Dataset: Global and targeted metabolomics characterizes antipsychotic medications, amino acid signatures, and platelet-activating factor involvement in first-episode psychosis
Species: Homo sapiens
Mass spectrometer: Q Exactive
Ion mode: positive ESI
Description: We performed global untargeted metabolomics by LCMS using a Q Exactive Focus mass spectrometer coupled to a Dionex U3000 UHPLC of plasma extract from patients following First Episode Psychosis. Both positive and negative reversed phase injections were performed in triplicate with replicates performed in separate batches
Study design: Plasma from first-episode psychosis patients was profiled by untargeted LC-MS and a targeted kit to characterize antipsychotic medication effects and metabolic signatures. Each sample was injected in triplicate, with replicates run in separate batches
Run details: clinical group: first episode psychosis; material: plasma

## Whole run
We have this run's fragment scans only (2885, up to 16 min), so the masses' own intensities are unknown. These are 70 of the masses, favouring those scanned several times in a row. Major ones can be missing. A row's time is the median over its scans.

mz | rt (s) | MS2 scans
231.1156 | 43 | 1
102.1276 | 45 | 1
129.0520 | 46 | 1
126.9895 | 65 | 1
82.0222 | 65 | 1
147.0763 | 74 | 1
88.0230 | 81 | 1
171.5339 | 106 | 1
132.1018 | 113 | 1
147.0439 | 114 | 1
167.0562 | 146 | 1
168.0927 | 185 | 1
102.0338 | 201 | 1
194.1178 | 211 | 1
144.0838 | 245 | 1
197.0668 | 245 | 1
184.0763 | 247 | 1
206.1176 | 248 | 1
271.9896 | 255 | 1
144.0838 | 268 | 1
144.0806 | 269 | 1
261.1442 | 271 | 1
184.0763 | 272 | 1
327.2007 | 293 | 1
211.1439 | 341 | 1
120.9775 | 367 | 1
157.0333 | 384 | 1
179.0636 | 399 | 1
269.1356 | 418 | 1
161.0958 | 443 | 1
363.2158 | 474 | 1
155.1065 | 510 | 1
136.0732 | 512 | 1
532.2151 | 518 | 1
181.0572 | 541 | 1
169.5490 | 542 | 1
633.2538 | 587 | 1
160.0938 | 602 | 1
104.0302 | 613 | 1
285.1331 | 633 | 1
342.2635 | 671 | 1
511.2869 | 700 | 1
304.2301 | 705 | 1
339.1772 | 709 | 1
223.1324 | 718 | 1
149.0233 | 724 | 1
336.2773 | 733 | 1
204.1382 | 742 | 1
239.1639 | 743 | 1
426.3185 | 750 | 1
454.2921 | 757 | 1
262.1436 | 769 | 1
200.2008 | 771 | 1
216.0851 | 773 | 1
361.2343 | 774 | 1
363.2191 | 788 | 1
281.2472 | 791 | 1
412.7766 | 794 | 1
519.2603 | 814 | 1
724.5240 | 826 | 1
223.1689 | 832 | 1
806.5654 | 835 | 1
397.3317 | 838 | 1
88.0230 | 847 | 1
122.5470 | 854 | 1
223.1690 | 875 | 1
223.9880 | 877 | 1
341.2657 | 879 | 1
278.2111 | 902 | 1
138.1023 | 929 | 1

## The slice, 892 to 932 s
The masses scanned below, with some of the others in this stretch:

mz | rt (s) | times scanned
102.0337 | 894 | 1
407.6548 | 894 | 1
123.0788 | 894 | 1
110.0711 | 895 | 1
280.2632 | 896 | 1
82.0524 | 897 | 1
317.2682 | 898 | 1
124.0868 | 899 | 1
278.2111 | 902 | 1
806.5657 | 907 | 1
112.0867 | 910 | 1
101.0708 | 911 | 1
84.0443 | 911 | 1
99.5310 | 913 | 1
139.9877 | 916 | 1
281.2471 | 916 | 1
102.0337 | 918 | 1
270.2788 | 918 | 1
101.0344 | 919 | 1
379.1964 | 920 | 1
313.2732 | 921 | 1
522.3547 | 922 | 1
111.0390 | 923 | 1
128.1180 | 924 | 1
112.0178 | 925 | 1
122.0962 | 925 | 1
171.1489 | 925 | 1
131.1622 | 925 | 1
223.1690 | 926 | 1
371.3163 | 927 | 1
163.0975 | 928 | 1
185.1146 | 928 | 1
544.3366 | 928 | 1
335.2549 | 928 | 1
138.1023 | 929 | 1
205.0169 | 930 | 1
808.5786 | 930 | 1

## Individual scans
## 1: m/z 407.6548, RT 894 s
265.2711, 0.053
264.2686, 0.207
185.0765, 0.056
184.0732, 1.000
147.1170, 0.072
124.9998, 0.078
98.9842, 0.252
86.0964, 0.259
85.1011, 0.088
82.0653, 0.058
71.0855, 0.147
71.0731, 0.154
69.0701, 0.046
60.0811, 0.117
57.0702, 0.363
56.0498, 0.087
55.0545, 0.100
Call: Small ions: 147.1170 C11H15+, 86.0964 C5H12N+, 85.1011 C6H13+, 82.0653 C5H8N+, 71.0855 C5H11+, 60.0811 C3H10N+, 57.0702 C4H9+, 56.0498 C3H6N+, 55.0545 C4H7+.

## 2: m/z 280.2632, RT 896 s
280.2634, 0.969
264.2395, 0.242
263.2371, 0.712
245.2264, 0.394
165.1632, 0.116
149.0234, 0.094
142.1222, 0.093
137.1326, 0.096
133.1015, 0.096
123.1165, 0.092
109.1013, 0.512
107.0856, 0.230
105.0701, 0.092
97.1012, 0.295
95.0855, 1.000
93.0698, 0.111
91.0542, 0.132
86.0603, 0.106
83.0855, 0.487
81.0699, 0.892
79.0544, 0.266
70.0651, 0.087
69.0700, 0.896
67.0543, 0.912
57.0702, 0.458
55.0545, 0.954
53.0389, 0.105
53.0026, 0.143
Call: Ion formula C18H34NO+; adduct and structure open. (p = 1.00). Class: Fatty Acyls.
Fragment ions:
280.2634: C18H34NO+ (precursor)
263.2371: C18H31O+ (loss of NH3)
245.2264: C18H29+ (loss of H2O + NH3)
165.1632: C12H21+
142.1222: C8H16NO+
137.1326: C10H17+
133.1015: C10H13+
123.1165: C9H15+
109.1013: C8H13+
107.0856: C8H11+
105.0701: C8H9+
97.1012: C7H13+
95.0855: C7H11+
93.0698: C7H9+
91.0542: C7H7+
86.0603: C4H8NO+
83.0855: C6H11+
81.0699: C6H9+
79.0544: C6H7+
70.0651: C4H8N+
69.0700: C5H9+
67.0543: C5H7+
57.0702: C4H9+
55.0545: C4H7+
53.0389: C4H5+
53.0026: C3HO+

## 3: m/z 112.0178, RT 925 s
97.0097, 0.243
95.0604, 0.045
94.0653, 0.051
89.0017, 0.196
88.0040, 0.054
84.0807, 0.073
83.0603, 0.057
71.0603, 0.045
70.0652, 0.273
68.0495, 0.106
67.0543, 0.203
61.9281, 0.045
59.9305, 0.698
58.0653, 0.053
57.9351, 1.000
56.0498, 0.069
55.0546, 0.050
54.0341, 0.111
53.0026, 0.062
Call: No annotation.

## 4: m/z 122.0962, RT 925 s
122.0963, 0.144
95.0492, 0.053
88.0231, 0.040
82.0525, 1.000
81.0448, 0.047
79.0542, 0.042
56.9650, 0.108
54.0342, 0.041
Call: Ion formula C8H12N+; adduct and structure open. Some main peaks are unassigned, so the spectrum may be mixed.

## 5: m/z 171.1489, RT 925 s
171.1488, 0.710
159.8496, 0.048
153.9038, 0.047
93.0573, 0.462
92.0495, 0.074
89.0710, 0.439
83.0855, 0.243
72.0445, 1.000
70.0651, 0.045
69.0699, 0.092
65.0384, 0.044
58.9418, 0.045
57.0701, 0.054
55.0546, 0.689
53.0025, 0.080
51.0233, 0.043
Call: Ion C9H19N2O+, likely [M+H]+ of C9H18N2O; structure open. (p = 0.87).
Candidates for C9H18N2O [M+H]+, with the chance of each:
3-Cyclohexyl-1,1-dimethylurea, CN(C)C(=O)NC1CCCCC1, p=0.29
other, p=0.71
Fragment ions:
171.1488: C9H19N2O+ (precursor)
93.0573: C6H7N+•
92.0495: C6H6N+
89.0710: C3H9N2O+ (loss of C6H10)
83.0855: C6H11+ (loss of C3H8N2O)
72.0445: C3H6NO+ (loss of C6H13N)
70.0651: C4H8N+
69.0699: C5H9+
65.0384: C5H5+
57.0701: C4H9+
55.0546: C4H7+
53.0025: C3HO+
51.0233: C4H3+

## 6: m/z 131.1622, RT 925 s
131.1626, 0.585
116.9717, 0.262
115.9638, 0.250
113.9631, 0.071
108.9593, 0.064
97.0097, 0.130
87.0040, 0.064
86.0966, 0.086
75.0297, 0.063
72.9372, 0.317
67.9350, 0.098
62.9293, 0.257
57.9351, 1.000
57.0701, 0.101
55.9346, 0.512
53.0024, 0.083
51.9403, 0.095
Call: Reads as inorganic or metal-containing ion. (p = 0.80)

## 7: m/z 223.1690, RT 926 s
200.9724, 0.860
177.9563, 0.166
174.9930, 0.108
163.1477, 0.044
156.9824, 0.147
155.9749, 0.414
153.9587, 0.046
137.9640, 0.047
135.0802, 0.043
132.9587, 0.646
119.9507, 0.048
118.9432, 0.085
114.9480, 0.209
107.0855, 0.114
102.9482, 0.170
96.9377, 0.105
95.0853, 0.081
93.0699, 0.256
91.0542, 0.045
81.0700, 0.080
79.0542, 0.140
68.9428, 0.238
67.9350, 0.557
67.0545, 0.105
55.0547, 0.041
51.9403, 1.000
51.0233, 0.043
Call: Ion C14H23O2+, likely [M+H]+ of C14H22O2; structure open. Some main peaks are unassigned, so the spectrum may be mixed.

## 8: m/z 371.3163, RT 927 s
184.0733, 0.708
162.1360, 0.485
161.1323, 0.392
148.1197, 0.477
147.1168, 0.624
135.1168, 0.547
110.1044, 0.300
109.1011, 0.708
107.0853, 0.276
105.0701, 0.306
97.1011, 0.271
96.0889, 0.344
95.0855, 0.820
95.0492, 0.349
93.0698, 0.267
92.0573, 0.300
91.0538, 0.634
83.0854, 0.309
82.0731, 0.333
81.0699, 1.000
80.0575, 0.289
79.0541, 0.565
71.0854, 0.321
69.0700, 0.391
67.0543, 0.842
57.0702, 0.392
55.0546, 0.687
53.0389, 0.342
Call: Small ions: 161.1323 C12H17+, 147.1168 C11H15+, 135.1168 C10H15+, 109.1011 C8H13+, 107.0853 C8H11+, 105.0701 C8H9+, 97.1011 C7H13+, 95.0855 C7H11+, 95.0492 C6H7O+, 93.0698 C7H9+, 91.0538 C7H7+, 83.0854 C6H11+, 81.0699 C6H9+, 79.0541 C6H7+, 71.0854 C5H11+, 69.0700 C5H9+, 67.0543 C5H7+, 57.0702 C4H9+, 55.0546 C4H7+, 53.0389 C4H5+. Commonly read as 91.0538 (benzyl or tropylium), though other structures fit. Ranked ion formulas (unconfirmed): C22H43O4+ 0.40. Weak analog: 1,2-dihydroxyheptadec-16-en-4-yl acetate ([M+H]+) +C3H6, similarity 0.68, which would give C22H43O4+.

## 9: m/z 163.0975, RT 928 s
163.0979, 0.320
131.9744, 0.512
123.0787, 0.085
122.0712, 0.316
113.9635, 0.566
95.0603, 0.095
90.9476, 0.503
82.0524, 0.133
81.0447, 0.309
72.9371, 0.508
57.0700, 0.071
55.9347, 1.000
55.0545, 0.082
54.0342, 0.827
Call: Ion formula C8H11N4+; adduct and structure open. Some main peaks are unassigned, so the spectrum may be mixed.

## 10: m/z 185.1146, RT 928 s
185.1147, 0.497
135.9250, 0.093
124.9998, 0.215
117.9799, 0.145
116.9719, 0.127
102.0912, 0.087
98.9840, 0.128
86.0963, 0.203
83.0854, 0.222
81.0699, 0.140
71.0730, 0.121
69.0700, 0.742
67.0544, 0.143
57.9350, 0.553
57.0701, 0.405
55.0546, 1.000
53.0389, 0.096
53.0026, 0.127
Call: Small ions: 57.0701 C4H9+.

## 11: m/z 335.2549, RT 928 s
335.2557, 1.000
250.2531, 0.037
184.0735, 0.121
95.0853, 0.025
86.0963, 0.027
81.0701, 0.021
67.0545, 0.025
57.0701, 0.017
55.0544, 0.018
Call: Small ions: 95.0853 C7H11+, 86.0963 C5H12N+, 81.0701 C6H9+, 67.0545 C5H7+, 57.0701 C4H9+, 55.0544 C4H7+.

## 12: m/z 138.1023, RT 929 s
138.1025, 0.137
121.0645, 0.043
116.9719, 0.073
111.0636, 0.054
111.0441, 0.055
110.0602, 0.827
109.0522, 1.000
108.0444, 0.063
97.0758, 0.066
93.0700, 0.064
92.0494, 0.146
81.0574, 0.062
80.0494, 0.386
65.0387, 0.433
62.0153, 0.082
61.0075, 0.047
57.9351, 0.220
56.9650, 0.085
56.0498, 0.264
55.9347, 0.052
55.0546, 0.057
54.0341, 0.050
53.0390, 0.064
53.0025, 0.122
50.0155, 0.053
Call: Best ion formula, uncertain: C7H12N3+. Some main peaks are unassigned, so the spectrum may be mixed.

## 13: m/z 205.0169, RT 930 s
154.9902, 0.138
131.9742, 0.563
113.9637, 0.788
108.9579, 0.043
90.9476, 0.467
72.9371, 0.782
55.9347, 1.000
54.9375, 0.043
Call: Reads as inorganic or metal-containing ion. (p = 0.80)

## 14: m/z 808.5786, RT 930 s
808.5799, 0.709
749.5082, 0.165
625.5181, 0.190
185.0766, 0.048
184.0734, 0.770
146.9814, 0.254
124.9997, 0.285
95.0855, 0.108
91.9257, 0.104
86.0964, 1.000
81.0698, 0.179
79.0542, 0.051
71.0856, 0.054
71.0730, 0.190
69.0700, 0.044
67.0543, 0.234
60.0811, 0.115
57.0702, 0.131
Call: Best ion formula, uncertain: C44H84NNaO8P+. (p = 0.52).
Fragment ions:
808.5799: C44H84NNaO8P+ (precursor)
749.5082: C41H75NaO8P+ (loss of C3H9N)
146.9814: C2H5NaO4P+
95.0855: C7H11+
86.0964: C5H12N+
81.0698: C6H9+
79.0542: C6H7+
71.0856: C5H11+
69.0700: C5H9+
67.0543: C5H7+
60.0811: C3H10N+
57.0702: C4H9+

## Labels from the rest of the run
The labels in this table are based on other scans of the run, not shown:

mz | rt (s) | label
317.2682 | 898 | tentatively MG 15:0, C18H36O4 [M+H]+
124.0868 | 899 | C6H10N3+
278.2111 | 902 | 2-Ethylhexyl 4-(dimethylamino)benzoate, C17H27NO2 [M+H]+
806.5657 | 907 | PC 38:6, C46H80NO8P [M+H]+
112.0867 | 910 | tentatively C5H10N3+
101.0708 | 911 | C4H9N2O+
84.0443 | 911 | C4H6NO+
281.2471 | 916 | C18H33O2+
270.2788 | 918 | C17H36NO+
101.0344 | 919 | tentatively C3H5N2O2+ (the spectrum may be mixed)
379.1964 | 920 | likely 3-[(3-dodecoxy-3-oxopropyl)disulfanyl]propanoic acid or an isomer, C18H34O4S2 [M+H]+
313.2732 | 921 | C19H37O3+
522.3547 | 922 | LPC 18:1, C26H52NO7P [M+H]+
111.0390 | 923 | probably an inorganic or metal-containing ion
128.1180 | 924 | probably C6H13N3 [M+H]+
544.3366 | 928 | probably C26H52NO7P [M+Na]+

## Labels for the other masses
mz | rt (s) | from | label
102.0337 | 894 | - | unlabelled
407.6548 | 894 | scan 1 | unlabelled
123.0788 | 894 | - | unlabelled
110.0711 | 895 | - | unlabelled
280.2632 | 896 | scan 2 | C18H34NO+
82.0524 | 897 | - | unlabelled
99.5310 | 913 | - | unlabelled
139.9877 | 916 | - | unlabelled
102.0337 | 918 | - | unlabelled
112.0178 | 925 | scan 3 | unlabelled
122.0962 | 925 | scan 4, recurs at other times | probably C8H12N+ (the spectrum may be mixed) (perhaps background, or a peak's tail)
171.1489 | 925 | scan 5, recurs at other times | probably C9H18N2O [M+H]+ (perhaps background, or a peak's tail)
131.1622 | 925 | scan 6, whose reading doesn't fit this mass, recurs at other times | unlabelled (perhaps background, or a peak's tail)
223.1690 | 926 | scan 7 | probably C14H22O2 [M+H]+ (the spectrum may be mixed)
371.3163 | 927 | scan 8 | unlabelled
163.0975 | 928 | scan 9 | probably C8H11N4+ (the spectrum may be mixed)
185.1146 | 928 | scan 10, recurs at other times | unlabelled (perhaps background, or a peak's tail)
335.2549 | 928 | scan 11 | unlabelled
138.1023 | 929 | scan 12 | tentatively C7H12N3+ (the spectrum may be mixed)
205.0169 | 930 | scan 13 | probably an inorganic or metal-containing ion
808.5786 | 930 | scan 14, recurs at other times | tentatively C44H84NNaO8P+ (perhaps background, or a peak's tail)